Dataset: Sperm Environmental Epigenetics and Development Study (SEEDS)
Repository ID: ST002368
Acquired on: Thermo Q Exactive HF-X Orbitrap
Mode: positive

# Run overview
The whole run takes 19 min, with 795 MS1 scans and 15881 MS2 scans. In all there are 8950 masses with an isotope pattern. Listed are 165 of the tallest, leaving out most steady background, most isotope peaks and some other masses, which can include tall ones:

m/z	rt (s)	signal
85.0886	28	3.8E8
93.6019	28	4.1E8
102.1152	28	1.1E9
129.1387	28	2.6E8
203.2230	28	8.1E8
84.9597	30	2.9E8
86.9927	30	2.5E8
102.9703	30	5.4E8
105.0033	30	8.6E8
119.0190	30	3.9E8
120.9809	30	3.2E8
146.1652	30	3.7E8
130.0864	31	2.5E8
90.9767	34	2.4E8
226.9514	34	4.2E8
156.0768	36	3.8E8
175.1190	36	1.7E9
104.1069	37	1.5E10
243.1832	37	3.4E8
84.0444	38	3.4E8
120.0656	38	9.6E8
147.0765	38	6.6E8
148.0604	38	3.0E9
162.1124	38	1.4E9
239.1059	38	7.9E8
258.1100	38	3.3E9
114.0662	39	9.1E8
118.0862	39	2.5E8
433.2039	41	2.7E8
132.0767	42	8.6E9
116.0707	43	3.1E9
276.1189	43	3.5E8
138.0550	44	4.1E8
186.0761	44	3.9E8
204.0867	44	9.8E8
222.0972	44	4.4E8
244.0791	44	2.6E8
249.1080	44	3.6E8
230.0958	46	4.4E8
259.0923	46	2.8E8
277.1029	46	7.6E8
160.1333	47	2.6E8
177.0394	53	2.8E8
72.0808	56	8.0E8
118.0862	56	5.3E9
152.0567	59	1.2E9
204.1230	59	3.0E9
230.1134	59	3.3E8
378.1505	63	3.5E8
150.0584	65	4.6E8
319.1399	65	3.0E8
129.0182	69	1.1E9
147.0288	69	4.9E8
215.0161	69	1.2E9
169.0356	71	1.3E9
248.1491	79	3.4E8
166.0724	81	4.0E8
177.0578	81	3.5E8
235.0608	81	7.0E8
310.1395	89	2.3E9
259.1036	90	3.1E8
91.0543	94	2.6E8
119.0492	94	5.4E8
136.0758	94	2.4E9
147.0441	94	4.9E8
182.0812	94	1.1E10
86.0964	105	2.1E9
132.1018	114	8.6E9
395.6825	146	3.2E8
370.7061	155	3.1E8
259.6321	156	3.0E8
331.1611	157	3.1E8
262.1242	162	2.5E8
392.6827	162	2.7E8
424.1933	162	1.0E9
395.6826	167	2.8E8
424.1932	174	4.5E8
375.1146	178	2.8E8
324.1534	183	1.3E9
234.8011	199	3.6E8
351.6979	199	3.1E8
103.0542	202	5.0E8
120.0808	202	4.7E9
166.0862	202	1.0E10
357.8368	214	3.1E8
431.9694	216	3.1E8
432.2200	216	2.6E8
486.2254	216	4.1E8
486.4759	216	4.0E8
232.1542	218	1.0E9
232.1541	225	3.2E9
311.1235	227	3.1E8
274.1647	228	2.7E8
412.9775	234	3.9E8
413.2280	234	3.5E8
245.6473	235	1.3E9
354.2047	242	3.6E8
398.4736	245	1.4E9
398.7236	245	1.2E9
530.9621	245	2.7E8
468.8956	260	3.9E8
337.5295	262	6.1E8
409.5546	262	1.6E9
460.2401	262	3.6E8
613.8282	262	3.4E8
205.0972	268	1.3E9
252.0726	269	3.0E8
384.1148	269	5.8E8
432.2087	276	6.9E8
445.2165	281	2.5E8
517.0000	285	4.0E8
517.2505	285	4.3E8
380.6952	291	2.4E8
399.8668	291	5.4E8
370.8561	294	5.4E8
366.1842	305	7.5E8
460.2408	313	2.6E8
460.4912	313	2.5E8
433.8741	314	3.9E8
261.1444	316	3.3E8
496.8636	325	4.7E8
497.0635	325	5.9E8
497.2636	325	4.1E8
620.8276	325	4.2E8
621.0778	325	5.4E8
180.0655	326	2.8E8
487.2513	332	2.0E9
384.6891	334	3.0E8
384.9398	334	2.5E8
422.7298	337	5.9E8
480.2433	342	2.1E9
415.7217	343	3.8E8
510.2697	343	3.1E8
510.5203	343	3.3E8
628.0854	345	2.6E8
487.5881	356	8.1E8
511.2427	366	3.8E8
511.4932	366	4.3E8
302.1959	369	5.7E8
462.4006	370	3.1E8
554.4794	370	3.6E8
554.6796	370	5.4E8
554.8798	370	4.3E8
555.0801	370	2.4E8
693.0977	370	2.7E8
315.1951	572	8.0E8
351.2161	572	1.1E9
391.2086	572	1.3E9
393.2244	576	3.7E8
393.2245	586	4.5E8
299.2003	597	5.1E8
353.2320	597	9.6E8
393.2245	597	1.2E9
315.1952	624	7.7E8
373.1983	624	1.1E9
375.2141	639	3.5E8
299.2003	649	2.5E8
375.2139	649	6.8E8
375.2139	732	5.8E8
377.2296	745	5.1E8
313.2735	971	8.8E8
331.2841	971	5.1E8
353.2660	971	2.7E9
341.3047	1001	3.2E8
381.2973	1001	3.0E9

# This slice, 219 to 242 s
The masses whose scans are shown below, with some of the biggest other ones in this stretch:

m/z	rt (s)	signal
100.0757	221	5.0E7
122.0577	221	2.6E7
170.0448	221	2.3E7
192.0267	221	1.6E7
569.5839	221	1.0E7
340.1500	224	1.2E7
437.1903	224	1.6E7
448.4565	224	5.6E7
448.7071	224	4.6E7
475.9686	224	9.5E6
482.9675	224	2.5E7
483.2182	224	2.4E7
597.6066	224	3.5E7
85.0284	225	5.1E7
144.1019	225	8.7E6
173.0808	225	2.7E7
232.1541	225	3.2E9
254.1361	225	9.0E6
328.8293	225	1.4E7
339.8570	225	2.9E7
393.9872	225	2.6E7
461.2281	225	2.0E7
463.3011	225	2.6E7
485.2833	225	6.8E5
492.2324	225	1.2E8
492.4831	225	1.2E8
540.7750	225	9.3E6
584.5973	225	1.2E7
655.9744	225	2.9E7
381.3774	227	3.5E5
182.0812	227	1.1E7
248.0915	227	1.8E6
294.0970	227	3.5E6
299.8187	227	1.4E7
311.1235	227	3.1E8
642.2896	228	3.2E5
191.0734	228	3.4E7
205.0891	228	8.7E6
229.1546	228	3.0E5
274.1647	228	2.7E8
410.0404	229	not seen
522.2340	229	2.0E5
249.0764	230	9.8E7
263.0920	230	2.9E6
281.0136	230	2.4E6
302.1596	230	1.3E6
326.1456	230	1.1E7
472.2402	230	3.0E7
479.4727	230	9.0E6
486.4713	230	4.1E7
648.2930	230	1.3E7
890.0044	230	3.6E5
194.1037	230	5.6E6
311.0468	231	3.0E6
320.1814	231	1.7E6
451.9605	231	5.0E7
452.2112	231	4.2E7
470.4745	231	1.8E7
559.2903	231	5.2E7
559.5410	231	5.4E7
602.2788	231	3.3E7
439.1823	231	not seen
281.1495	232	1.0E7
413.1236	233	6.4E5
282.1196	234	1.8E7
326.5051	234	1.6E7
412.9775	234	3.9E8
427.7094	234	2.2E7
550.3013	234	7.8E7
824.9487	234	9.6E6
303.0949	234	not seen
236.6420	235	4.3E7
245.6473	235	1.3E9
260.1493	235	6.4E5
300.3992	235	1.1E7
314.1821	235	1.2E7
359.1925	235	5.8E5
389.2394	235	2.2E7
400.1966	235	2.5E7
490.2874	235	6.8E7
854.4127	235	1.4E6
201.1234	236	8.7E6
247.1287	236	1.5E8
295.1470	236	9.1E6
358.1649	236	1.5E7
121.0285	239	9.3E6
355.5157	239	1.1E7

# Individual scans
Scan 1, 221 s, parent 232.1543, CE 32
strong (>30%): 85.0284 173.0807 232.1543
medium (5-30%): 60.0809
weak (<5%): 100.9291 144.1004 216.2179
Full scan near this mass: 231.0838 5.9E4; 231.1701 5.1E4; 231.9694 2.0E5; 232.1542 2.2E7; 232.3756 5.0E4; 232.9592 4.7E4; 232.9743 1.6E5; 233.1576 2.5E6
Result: CAR 4:0, C11H21NO4, [M+H]+; acylcarnitine by its class-specific fragments. Branching and the place of the chain on the backbone are not determined.
Peaks:
- m/z 232.1543 precursor
- m/z 173.0807 C8H13O4+ loss of C3H9N
- m/z 85.0284 C4H5O2+ loss of C7H17NO2
- m/z 60.0809 C3H10N+ loss of C8H12O4

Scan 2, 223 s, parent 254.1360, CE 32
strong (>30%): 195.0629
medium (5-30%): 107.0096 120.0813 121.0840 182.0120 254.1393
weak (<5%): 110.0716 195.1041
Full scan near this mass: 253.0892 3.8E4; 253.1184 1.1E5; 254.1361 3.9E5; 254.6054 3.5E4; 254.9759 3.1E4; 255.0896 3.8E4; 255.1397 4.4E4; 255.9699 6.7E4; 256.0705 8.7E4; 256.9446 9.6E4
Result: Elutes with scan 1, and the two masses fit one molecule, C11H21NO4, as [M+H]+ there and [M+Na]+ here. A weak lead: CAR 4:0, C11H21NO4, [M+Na]+. A better scan would help confirm this. (p = 0.62).
Peaks:
- m/z 254.1393 precursor
- m/z 195.0629 C8H12NaO4+ loss of C3H9N
- m/z 120.0813 C8H10N+
- m/z 107.0096 C4H4NaO2+ loss of C7H17NO2

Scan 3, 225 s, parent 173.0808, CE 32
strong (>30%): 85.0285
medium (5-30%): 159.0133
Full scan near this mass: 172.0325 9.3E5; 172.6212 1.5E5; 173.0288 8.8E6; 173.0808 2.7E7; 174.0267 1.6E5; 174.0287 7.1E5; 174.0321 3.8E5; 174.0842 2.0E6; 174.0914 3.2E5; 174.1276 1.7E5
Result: Comes out with scan 1, which has this ion among its fragments, so it may be a piece formed before the scan. Going by this scan only: Ion formula C8H13O4+; adduct and structure open. Possibly formed in the source. (p = 0.94).
Peaks:
- m/z 85.0285 C4H5O2+ loss of C4H8O2

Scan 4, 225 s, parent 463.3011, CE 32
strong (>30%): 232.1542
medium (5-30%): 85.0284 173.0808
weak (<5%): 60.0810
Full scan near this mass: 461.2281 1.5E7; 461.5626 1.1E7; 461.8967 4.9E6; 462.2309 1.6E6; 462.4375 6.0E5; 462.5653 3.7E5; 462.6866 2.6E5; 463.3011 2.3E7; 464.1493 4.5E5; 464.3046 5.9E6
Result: Comes out with scan 1, and together they fit one molecule, C11H21NO4, as [M+H]+ there and [2M+H]+ here. The ion is then C22H43N2O8+.
Peaks:
- m/z 232.1542 C11H22NO4+
- m/z 173.0808 C8H13O4+
- m/z 85.0284 C4H5O2+

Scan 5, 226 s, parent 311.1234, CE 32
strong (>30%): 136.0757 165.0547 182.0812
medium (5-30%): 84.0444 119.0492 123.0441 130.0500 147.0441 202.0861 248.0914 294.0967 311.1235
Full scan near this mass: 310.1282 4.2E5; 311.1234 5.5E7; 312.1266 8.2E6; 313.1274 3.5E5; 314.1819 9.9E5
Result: C14H18N2O6, seen as [M+H]+. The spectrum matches Glutamyltyrosine, NC(CCC(=O)NC(Cc1ccc(O)cc1)C(=O)O)C(=O)O (MSI level 2).
Peaks:
- m/z 311.1235 precursor
- m/z 294.0967 C14H16NO6+ loss of NH3
- m/z 248.0914 C13H14NO4+ loss of CH5NO2
- m/z 202.0861 C12H12NO2+ loss of C2H7NO4
- m/z 182.0812 C9H12NO3+ loss of C5H7NO3
- m/z 165.0547 C9H9O3+ loss of C5H10N2O3
- m/z 147.0441 C9H7O2+ loss of C5H12N2O4
- m/z 136.0757 C8H10NO+ tyrosine immonium
- m/z 130.0500 C5H8NO3+ loss of C9H11NO3
- m/z 123.0441 C7H7O2+ loss of C7H12N2O4
- m/z 119.0492 C8H7O+ loss of C6H12N2O5
- m/z 84.0444 C4H6NO+

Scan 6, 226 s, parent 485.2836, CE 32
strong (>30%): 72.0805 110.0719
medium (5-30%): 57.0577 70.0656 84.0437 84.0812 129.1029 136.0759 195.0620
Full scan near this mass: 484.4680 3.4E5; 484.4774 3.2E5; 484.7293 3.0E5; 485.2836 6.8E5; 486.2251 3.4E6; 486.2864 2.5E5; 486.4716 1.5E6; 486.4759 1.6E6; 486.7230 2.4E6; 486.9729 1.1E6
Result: Ion formula C22H42N2NaO8+; adduct and structure open. A better scan would help confirm this. (p = 0.95).
Peaks:
- m/z 136.0759 C8H10NO+
- m/z 129.1029 C6H13N2O+
- m/z 84.0812 C5H10N+
- m/z 84.0437 C4H6NO+
- m/z 72.0805 C4H10N+
- m/z 70.0656 C4H8N+

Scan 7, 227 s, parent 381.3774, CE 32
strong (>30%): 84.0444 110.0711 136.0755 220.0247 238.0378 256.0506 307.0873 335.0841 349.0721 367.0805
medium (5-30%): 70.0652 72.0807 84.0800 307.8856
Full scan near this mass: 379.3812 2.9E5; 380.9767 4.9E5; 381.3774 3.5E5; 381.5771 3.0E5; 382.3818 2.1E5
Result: By mass alone: 136.0755 C8H10NO+, 110.0711 C5H8N3+, 84.0444 C4H6NO+, 72.0807 C4H10N+, 70.0652 C4H8N+. Possible markers: 136.0755 (tyrosine immonium), 110.0711 (histidine immonium), 84.0444 (glutamate or glutamine fragment). The spectrum may be mixed.

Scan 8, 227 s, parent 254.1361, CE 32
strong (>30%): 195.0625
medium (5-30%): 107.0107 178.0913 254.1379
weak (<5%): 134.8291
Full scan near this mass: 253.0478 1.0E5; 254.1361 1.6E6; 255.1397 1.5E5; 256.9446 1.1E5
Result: Appears at about the same time as scan 1, and the two masses fit one molecule, C11H21NO4, as [M+H]+ there and [M+Na]+ here. A weak lead: CAR 4:0, C11H21NO4, [M+Na]+. (p = 0.51).
Peaks:
- m/z 254.1379 precursor
- m/z 195.0625 C8H12NaO4+ loss of C3H9N
- m/z 107.0107 C4H4NaO2+ loss of C7H17NO2

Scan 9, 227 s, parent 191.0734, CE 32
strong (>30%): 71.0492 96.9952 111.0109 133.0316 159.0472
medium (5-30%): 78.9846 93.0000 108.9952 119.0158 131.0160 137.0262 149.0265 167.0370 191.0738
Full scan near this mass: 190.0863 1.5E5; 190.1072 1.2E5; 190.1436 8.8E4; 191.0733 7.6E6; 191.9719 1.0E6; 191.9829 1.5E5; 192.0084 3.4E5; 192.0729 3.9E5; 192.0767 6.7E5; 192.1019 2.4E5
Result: Level 4: C8H15O3S+.
Peaks:
- m/z 191.0738 precursor
- m/z 159.0472 C7H11O2S+ loss of CH4O
- m/z 149.0265 C5H9O3S+ loss of C3H6
- m/z 137.0262 C4H9O3S+ loss of C4H6
- m/z 133.0316 C5H9O2S+ loss of C3H6O
- m/z 131.0160 C5H7O2S+ loss of C3H8O
- m/z 119.0158 C4H7O2S+ loss of C4H8O
- m/z 111.0109 C2H7O3S+ loss of C6H8
- m/z 108.9952 C2H5O3S+ loss of C6H10
- m/z 96.9952 CH5O3S+ loss of C7H10
- m/z 93.0000 C2H5O2S+ loss of C6H10O
- m/z 78.9846 CH3O2S+ loss of C7H12O
- m/z 71.0492 C4H7O+ loss of C4H8O2S

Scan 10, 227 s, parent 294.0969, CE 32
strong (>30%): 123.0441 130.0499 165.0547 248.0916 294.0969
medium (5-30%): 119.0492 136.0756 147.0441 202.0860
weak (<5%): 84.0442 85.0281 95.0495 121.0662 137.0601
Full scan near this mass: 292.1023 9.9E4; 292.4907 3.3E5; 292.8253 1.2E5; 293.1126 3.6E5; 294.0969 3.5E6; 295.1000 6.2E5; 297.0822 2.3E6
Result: Appears at about the same time as scan 5, and the two masses fit one molecule, C14H18N2O6, as [M+H]+ there and [M+H-NH3]+ here. That would make the ion C14H16NO6+.
Peaks:
- m/z 294.0969 precursor
- m/z 248.0916 C13H14NO4+ loss of CH2O2
- m/z 202.0860 C12H12NO2+ loss of C2H4O4
- m/z 165.0547 C9H9O3+ loss of C5H7NO3
- m/z 147.0441 C9H7O2+ loss of C5H9NO4
- m/z 130.0499 C5H8NO3+ loss of C9H8O3
- m/z 123.0441 C7H7O2+ loss of C7H9NO4
- m/z 119.0492 C8H7O+ loss of C6H9NO5
- m/z 84.0442 C4H6NO+

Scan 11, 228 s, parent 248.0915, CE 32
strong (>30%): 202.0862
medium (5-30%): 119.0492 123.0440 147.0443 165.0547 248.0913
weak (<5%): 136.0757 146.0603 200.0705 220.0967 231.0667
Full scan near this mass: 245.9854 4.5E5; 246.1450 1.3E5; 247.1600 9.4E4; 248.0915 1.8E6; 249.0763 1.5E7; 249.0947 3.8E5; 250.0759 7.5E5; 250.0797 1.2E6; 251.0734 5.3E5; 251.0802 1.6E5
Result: Appears at about the same time as scan 5, which has this ion among its fragments, so it may be a piece broken off in the ion source. Going by this scan only: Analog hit: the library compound | O=C(O)C(Cc1ccc(O)cc1)Nc1ccc(O)cc1 | [M+H]+ | delta -26.0157 | -C2H2. So [M+H]+ of C13H13NO4. Reads as C2H2 fewer. The link is tentative.
Peaks:
- m/z 248.0913 precursor
- m/z 202.0862 C12H12NO2+ loss of CH2O2
- m/z 165.0547 C9H9O3+ loss of C4H5NO
- m/z 147.0443 C9H7O2+ loss of C4H7NO2
- m/z 123.0440 C7H7O2+ loss of C6H7NO2
- m/z 119.0492 C8H7O+ loss of C5H7NO3

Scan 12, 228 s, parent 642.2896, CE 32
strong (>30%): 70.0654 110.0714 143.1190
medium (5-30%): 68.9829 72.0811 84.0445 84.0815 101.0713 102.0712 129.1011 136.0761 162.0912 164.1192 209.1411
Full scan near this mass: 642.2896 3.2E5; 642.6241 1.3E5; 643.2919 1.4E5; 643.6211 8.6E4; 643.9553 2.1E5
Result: By mass alone: 136.0761 C8H10NO+, 110.0714 C5H8N3+, 101.0713 C4H9N2O+, 84.0445 C4H6NO+, 72.0811 C4H10N+, 70.0654 C4H8N+. Possible markers: 136.0761 (tyrosine immonium), 110.0714 (histidine immonium), 84.0445 (glutamate or glutamine fragment).

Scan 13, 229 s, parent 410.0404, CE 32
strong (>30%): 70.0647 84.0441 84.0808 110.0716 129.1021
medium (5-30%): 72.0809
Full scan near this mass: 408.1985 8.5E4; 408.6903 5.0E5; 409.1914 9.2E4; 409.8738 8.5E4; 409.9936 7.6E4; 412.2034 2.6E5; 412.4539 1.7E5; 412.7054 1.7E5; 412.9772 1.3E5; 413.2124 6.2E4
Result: By mass alone: 129.1021 C6H13N2O+, 110.0716 C5H8N3+, 84.0808 C5H10N+, 84.0441 C4H6NO+, 72.0809 C4H10N+, 70.0647 C4H8N+. Possible markers: 110.0716 (histidine immonium), 84.0808 (lysine or pipecolate immonium), 84.0441 (glutamate or glutamine fragment).

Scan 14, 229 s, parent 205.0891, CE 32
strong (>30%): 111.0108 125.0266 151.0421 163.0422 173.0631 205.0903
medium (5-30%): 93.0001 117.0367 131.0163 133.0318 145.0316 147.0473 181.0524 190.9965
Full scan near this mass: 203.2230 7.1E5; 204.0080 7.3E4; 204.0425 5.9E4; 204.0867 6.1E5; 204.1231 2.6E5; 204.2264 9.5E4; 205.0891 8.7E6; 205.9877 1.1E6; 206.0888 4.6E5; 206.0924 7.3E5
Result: Formula only (level 4): ion C9H17O3S+; adduct uncertain.
Peaks:
- m/z 205.0903 precursor
- m/z 173.0631 C8H13O2S+ loss of CH4O
- m/z 163.0422 C6H11O3S+ loss of C3H6
- m/z 151.0421 C5H11O3S+ loss of C4H6
- m/z 147.0473 C6H11O2S+ loss of C3H6O
- m/z 145.0316 C6H9O2S+ loss of C3H8O
- m/z 133.0318 C5H9O2S+ loss of C4H8O
- m/z 131.0163 C5H7O2S+ loss of C4H10O
- m/z 125.0266 C3H9O3S+ loss of C6H8
- m/z 117.0367 C5H9OS+ loss of C4H8O2
- m/z 111.0108 C2H7O3S+ loss of C7H10
- m/z 93.0001 C2H5O2S+ loss of C7H12O

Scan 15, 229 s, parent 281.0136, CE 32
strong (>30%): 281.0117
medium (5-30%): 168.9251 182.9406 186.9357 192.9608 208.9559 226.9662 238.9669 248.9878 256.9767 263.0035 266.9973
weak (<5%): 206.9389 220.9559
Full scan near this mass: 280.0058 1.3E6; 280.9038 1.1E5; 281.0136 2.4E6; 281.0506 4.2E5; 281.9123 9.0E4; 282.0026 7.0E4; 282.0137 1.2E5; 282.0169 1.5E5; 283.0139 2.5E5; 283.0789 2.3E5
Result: Likely inorganic or metal-containing ion. (p = 0.80)

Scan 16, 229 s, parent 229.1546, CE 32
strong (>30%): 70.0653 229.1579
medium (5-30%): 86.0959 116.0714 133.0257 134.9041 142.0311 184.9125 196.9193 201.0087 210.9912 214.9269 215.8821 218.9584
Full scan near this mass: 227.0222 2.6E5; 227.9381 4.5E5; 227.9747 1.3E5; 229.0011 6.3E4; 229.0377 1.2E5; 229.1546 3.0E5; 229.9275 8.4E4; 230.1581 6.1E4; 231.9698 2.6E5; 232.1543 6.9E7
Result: Ion formula C11H21N2O3+; adduct and structure open. (p = 0.93).
Peaks:
- m/z 116.0714 C5H10NO2+ loss of C6H11NO
- m/z 86.0959 C5H12N+ loss of C6H9NO3
- m/z 70.0653 C4H8N+ loss of C7H13NO3

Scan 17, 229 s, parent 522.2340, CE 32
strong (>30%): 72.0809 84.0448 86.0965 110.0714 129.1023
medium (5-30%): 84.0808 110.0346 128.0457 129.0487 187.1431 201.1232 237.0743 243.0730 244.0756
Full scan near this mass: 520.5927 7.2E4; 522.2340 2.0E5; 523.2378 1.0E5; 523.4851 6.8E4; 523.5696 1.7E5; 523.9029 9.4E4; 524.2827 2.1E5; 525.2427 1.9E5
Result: By mass alone: 129.1023 C6H13N2O+, 110.0714 C5H8N3+, 110.0346 C4H4N3O+, 86.0965 C5H12N+, 84.0808 C5H10N+, 84.0448 C4H6NO+, 72.0809 C4H10N+. Possible markers: 110.0714 (histidine immonium), 86.0965 (leucine or isoleucine immonium), 84.0808 (lysine or pipecolate immonium). Candidate ion formulas, none certain: C27H32N5O6+, score 0.08.

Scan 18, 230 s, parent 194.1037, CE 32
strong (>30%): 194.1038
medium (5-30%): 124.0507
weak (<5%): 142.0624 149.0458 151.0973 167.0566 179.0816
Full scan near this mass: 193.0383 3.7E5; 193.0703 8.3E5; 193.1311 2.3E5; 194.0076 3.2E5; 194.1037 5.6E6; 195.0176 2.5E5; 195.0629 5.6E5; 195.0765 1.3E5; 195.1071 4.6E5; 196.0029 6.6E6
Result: Likely formula C8H11N5O ([M+H]+, ion C8H12N5O+). (p = 0.99).
Peaks:
- m/z 194.1038 precursor
- m/z 151.0973 C7H11N4+ loss of HNCO
- m/z 149.0458 C6H5N4O+ loss of C2H7N
- m/z 124.0507 C5H6N3O+ loss of C3H6N2
Possible structures for C8H11N5O [M+H]+ (probability):
- 2-(dimethylamino)-3-methyl-7H-purin-6-one, CN(C)c1nc(=O)c2[nH]cnc2n1C (0.24)
- CN(C)c1nc(O)c2c(ncn2C)n1 (0.14)
- 2-(dimethylamino)-9-methyl-1H-purin-6-one, CN(C)c1nc2c(ncn2C)c(=O)[nH]1 (0.10)
- not listed (0.52)

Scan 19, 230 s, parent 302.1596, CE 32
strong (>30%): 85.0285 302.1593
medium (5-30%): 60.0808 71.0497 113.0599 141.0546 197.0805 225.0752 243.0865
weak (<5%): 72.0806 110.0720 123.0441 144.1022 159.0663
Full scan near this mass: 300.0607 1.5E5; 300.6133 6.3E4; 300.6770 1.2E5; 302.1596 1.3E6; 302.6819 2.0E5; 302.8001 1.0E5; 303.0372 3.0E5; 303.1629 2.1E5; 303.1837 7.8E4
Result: CAR 7:2;O2, C14H23NO6, [M+H]+; acylcarnitine by its class-specific fragments. Only the carbons, unsaturation and extra oxygens of the chain are known.
Peaks:
- m/z 302.1593 precursor
- m/z 243.0865 C11H15O6+ loss of C3H9N
- m/z 225.0752 C11H13O5+
- m/z 197.0805 C10H13O4+ loss of C4H11NO2
- m/z 144.1022 C7H14NO2+ loss of C7H10O4
- m/z 141.0546 C7H9O3+ loss of C7H15NO3
- m/z 123.0441 C7H7O2+ loss of C7H17NO4
- m/z 113.0599 C6H9O2+ loss of C8H15NO4
- m/z 85.0285 C4H5O2+
- m/z 72.0806 C4H10N+
- m/z 71.0497 C4H7O+
- m/z 60.0808 C3H10N+

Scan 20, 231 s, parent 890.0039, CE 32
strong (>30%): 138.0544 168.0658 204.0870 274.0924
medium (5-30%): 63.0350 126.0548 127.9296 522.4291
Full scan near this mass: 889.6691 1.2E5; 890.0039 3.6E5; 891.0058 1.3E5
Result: By mass alone: 168.0658 C8H10NO3+, 126.0548 C6H8NO2+.

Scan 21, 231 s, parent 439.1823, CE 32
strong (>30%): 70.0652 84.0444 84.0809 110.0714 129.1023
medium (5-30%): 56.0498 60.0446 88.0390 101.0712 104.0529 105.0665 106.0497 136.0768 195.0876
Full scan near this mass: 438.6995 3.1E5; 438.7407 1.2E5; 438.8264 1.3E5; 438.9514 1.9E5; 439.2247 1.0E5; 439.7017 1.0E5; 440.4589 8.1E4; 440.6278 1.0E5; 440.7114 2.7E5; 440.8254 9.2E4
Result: [M+H]+ of C19H26N4O8; a weak lead is Gln-Glu-Tyr, NC(=O)CCC(N)C(=O)NC(CCC(=O)O)C(=O)NC(Cc1ccc(O)cc1)C(=O)O or something close to it. A better scan would help confirm this. (p = 0.52).
Peaks:
- m/z 195.0876 C8H11N4O2+
- m/z 129.1023 C6H13N2O+
- m/z 110.0714 C5H8N3+
- m/z 106.0497 C3H8NO3+
- m/z 105.0665 C3H9N2O2+
- m/z 101.0712 C4H9N2O+
- m/z 88.0390 C3H6NO2+
- m/z 84.0809 C5H10N+
- m/z 84.0444 C4H6NO+
- m/z 70.0652 C4H8N+
- m/z 60.0446 C2H6NO+
- m/z 56.0498 C3H6N+
Possible structures for C19H26N4O8 [M+H]+ (probability):
- Gln-Glu-Tyr, NC(=O)CCC(N)C(=O)NC(CCC(=O)O)C(=O)NC(Cc1ccc(O)cc1)C(=O)O (0.37)
- Glu-Gln-Tyr, NC(=O)CCC(NC(=O)C(N)CCC(=O)O)C(=O)NC(Cc1ccc(O)cc1)C(=O)O (0.14)
- not listed (0.49)

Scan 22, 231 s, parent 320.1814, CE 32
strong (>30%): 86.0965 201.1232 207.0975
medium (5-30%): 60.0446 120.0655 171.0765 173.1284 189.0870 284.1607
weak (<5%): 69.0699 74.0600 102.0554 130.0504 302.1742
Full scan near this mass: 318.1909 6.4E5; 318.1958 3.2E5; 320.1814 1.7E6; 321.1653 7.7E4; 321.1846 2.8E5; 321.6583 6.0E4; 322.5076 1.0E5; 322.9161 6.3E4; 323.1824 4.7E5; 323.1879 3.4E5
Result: Likely formula C13H25N3O6 ([M+H]+, ion C13H26N3O6+). (p = 0.98). Likely class: Polypeptides.
Peaks:
- m/z 284.1607 C13H22N3O4+ loss of 2 H2O
- m/z 207.0975 C7H15N2O5+ loss of C6H11NO
- m/z 201.1232 C9H17N2O3+ loss of C4H9NO3
- m/z 189.0870 C7H13N2O4+ loss of C6H13NO2
- m/z 173.1284 C8H17N2O2+ loss of C5H9NO4
- m/z 171.0765 C7H11N2O3+ loss of C6H15NO3
- m/z 120.0655 C4H10NO3+
- m/z 86.0965 C5H12N+
- m/z 69.0699 C5H9+
- m/z 60.0446 C2H6NO+
Possible structures for C13H25N3O6 [M+H]+ (probability):
- Leu-Ser-Thr, CC(C)CC(N)C(=O)NC(CO)C(=O)NC(C(=O)O)C(C)O (0.21)
- Ile-Ser-Thr, CCC(C)C(N)C(=O)NC(CO)C(=O)NC(C(=O)O)C(C)O (0.04)
- not listed (0.75)

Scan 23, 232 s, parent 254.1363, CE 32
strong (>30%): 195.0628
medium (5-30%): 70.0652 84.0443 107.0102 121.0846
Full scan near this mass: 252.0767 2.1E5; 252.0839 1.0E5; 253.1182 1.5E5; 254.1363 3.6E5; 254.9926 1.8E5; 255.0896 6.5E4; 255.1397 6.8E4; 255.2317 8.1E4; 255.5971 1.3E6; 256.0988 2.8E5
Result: Appears at about the same time as scan 1, and together they fit one molecule, C11H21NO4, as [M+H]+ there and [M+Na]+ here. The ion is then C11H21NNaO4+.
Peaks:
- m/z 195.0628 C8H12NaO4+ loss of C3H9N
- m/z 107.0102 C4H4NaO2+ loss of C7H17NO2
- m/z 84.0443 C4H6NO+ loss of C7H15NaO3
- m/z 70.0652 C4H8N+ loss of C7H13NaO4

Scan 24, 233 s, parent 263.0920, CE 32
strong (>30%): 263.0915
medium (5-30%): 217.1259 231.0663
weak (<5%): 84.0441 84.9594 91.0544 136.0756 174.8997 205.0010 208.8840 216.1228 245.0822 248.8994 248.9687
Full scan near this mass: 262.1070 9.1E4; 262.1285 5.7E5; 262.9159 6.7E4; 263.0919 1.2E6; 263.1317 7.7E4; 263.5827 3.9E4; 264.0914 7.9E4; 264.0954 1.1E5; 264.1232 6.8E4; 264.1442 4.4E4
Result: Mass differences fit H2O to 245.0822, CH4O to 231.0663. By mass alone: 91.0544 C7H7+, 84.0441 C4H6NO+. Possible markers: 84.0441 (glutamate or glutamine fragment).

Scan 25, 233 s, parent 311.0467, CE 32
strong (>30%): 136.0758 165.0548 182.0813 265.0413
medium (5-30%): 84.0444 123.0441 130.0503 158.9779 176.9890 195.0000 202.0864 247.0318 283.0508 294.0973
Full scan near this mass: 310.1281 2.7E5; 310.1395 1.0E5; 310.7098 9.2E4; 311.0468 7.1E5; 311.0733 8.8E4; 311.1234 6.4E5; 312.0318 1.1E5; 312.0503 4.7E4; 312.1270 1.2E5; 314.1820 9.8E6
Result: Mass differences fit CH2O2 to 265.0413. By mass alone: 130.0503 C5H8NO3+, 84.0444 C4H6NO+. Possible markers: 84.0444 (glutamate or glutamine fragment). The spectrum may be mixed.

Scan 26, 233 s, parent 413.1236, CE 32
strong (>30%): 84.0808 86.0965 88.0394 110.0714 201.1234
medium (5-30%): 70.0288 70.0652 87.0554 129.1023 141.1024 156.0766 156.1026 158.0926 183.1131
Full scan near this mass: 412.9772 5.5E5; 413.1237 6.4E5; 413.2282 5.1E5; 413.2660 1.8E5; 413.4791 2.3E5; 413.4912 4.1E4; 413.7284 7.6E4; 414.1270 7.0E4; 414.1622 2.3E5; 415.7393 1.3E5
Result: By mass alone: 158.0926 C6H12N3O2+, 156.1026 C8H14NO2+, 156.0766 C6H10N3O2+, 141.1024 C7H13N2O+, 129.1023 C6H13N2O+, 110.0714 C5H8N3+, 88.0394 C3H6NO2+, 87.0554 C3H7N2O+, 86.0965 C5H12N+, 84.0808 C5H10N+, 70.0652 C4H8N+, 70.0288 C3H4NO+. Possible markers: 110.0714 (histidine immonium), 86.0965 (leucine or isoleucine immonium), 84.0808 (lysine or pipecolate immonium). Candidate ion formulas, none certain: C15H21N6O6S+, score 0.17. The spectrum may be mixed.

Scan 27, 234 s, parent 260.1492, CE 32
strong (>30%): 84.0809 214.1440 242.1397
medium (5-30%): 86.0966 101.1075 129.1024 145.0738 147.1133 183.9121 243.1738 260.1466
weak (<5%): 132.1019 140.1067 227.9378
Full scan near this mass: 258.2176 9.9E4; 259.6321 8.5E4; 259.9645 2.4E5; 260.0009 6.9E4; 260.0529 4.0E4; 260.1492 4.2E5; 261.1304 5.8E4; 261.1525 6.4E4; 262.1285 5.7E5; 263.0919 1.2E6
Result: Best ion formula, uncertain: C12H22NO5+. (p = 0.74) The spectrum may be mixed.
Peaks:
- m/z 260.1466 precursor
- m/z 242.1397 C12H20NO4+ loss of H2O
- m/z 214.1440 C11H20NO3+ loss of CH2O2
- m/z 140.1067 C8H14NO+ loss of C4H8O4
- m/z 132.1019 C6H14NO2+ loss of C6H8O3
- m/z 86.0966 C5H12N+ loss of C7H10O5
- m/z 84.0809 C5H10N+ loss of C7H12O5

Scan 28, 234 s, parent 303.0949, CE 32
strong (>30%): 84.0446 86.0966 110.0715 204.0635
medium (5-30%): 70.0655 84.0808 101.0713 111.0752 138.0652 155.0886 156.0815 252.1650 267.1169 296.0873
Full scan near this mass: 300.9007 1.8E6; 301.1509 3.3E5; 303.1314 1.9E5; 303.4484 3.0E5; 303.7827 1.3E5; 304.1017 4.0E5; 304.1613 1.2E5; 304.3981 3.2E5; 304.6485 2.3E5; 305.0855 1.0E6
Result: Best ion formula, uncertain: C13H16N2NaO5+. This ion alone may not settle the call. (p = 0.53).
Peaks:
- m/z 204.0635 C9H11NNaO3+ loss of C4H5NO2
- m/z 156.0815 C11H10N+ loss of C2H6NNaO5
- m/z 101.0713 C4H9N2O+
- m/z 86.0966 C5H12N+
- m/z 84.0808 C5H10N+
- m/z 84.0446 C4H6NO+
- m/z 70.0655 C4H8N+

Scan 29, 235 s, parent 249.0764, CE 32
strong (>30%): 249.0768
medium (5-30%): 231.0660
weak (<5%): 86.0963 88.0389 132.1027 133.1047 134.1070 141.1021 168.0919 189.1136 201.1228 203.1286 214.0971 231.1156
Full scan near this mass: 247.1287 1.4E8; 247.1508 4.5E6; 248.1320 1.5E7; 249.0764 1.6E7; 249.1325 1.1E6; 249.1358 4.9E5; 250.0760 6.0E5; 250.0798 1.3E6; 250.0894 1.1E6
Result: Mass differences fit H2O to 231.0660. By mass alone: 141.1021 C7H13N2O+, 88.0389 C3H6NO2+, 86.0963 C5H12N+. Possible markers: 86.0963 (leucine or isoleucine immonium).

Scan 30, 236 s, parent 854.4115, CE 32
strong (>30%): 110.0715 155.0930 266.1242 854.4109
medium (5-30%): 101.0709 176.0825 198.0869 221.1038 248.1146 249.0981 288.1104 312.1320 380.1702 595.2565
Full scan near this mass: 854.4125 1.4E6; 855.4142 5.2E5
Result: Best ion formula, uncertain: C34H56N13O13+. (p = 0.57).
Peaks:
- m/z 854.4109 precursor
- m/z 380.1702 C19H26NO7+
- m/z 312.1320 C13H14N9O+
- m/z 249.0981 C11H13N4O3+
- m/z 248.1146 C11H14N5O2+
- m/z 221.1038 C10H13N4O2+
- m/z 198.0869 C8H12N3O3+
- m/z 176.0825 C9H10N3O+
- m/z 155.0930 C6H11N4O+
- m/z 110.0715 C5H8N3+
- m/z 101.0709 C4H9N2O+

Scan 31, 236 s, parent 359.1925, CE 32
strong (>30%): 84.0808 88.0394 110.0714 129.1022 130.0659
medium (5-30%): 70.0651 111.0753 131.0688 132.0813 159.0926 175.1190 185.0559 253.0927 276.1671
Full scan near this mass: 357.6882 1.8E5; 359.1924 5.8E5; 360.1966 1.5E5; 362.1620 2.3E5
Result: Likely formula C15H28N4O7 ([M+H-H2O]+, ion C15H27N4O6+). A better scan would help confirm this. (p = 0.72).
Peaks:
- m/z 185.0559 C7H9N2O4+ loss of C8H18N2O2
- m/z 175.1190 C6H15N4O2+ loss of C9H12O4
- m/z 159.0926 C10H11N2+
- m/z 132.0813 C9H10N+
- m/z 130.0659 C9H8N+
- m/z 129.1022 C6H13N2O+
- m/z 110.0714 C5H8N3+
- m/z 88.0394 C3H6NO2+
- m/z 84.0808 C5H10N+
- m/z 70.0651 C4H8N+
Possible structures (probability):
- Glu-Lys-Thr, CC(O)C(NC(=O)C(CCCCN)NC(=O)C(N)CCC(=O)O)C(=O)O as [M+H-H2O]+ (0.25)
- CC(O)C(NC(=O)C(CCCCN)NC(=O)C1CCC(=O)N1)C(=O)O as [M+H]+ (in silico) (0.03)
- not listed (0.72)

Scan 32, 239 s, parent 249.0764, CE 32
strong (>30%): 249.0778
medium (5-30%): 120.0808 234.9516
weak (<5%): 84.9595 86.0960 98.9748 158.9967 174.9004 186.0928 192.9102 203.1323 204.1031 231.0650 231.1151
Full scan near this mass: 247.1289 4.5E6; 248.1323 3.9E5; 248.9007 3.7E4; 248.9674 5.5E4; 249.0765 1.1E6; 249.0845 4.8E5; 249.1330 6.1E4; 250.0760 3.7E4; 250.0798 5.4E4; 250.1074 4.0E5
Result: Mass differences fit H2O to 231.0650. By mass alone: 86.0960 C5H12N+. Possible markers: 86.0960 (leucine or isoleucine immonium).

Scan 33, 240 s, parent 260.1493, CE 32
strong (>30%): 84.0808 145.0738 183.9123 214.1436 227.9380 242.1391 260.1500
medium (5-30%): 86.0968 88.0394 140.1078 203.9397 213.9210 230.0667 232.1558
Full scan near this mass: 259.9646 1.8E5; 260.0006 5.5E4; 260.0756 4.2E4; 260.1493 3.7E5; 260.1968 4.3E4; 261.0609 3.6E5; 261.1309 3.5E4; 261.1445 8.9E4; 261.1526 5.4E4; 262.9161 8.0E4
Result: Ion formula C12H22NO5+; adduct and structure open. A better scan would help confirm this. (p = 0.96).
Peaks:
- m/z 260.1500 precursor
- m/z 242.1391 C12H20NO4+ loss of H2O
- m/z 214.1436 C11H20NO3+ loss of CH2O2
- m/z 140.1078 C8H14NO+ loss of C4H8O4
- m/z 88.0394 C3H6NO2+ loss of C9H16O3
- m/z 86.0968 C5H12N+ loss of C7H10O5
- m/z 84.0808 C5H10N+ loss of C7H12O5

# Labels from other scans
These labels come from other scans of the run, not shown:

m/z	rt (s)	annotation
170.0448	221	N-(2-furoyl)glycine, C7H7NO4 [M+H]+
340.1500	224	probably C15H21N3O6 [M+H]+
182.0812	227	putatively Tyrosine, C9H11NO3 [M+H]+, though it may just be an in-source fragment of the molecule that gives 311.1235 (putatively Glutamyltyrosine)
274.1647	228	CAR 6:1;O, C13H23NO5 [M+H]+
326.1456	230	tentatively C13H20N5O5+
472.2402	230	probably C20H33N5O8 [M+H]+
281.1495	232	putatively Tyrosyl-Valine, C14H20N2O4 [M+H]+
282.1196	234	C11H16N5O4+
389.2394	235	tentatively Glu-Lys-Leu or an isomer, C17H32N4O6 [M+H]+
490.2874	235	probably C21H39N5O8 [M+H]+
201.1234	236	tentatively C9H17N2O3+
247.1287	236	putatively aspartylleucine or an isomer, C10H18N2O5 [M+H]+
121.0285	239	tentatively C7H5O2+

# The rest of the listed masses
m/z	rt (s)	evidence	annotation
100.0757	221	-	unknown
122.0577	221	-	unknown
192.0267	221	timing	probably [M+Na]+ of the molecule that gives 170.0448 (N-(2-furoyl)glycine)
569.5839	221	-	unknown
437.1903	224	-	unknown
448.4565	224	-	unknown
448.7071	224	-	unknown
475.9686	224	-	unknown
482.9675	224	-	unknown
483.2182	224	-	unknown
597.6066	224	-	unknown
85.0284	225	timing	probably an in-source fragment of the molecule that gives 232.1541 (CAR 4:0)
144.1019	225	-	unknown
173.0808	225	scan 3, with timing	C8H13O4+, probably an in-source fragment of the molecule that gives 232.1541 (CAR 4:0)
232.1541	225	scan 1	CAR 4:0, C11H21NO4 [M+H]+
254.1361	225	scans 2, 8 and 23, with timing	probably [M+Na]+ of the molecule that gives 232.1541 (CAR 4:0)
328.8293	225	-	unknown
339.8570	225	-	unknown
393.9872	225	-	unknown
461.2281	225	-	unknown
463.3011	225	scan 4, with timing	probably [2M+H]+ of the molecule that gives 232.1541 (CAR 4:0)
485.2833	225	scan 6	probably C22H42N2NaO8+
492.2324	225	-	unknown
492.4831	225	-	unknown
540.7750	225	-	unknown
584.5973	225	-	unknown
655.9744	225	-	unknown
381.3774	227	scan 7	unknown
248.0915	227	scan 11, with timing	C13H14NO4+, probably an in-source fragment of the molecule that gives 311.1235 (putatively Glutamyltyrosine)
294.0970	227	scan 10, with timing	probably [M+H-NH3]+ of the molecule that gives 311.1235 (putatively Glutamyltyrosine)
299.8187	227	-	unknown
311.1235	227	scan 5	putatively Glutamyltyrosine, C14H18N2O6 [M+H]+
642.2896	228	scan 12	unknown
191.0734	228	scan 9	C8H15O3S+
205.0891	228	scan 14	C9H17O3S+
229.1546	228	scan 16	C11H21N2O3+
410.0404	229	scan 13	unknown
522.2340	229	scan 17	unknown
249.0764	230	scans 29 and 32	unknown
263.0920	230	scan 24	unknown
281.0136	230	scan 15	probably an inorganic or metal-containing ion
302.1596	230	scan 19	CAR 7:2;O2, C14H23NO6 [M+H]+
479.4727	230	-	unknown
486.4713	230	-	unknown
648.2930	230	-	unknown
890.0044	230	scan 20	unknown
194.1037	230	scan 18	probably C8H11N5O [M+H]+
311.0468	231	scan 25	unknown
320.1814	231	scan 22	probably C13H25N3O6 [M+H]+
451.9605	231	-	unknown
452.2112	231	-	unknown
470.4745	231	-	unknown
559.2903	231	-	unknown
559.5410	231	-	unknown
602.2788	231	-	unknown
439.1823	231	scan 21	tentatively Gln-Glu-Tyr or an isomer, C19H26N4O8 [M+H]+ (not in the survey scan, so doubtful)
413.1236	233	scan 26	unknown
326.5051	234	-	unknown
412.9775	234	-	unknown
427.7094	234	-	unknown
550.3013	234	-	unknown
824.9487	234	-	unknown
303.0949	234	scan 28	tentatively C13H16N2NaO5+ (not in the survey scan, so doubtful)
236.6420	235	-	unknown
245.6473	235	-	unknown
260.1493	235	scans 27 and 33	tentatively C12H22NO5+ (the spectrum may be mixed)
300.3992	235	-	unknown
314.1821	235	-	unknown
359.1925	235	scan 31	probably C15H28N4O7 [M+H-H2O]+
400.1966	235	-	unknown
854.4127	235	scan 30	tentatively C34H56N13O13+
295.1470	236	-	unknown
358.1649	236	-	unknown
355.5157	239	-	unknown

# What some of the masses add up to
- At 221 s, 2 masses probably come from one molecule, N-(2-furoyl)glycine (C7H7NO4): 170.0448 [M+H]+ and 192.0267 [M+Na]+.
- At 225 s, 5 masses probably come from one molecule, CAR 4:0 (C11H21NO4): 232.1541 [M+H]+, 254.1361 [M+Na]+, 463.3011 [2M+H]+, 85.0284 fragment and 173.0808 fragment.
- At 227 s, 3 masses probably come from one molecule, putatively Glutamyltyrosine (C14H18N2O6): 311.1235 [M+H]+, 294.0970 [M+H-NH3]+ and 248.0915 fragment.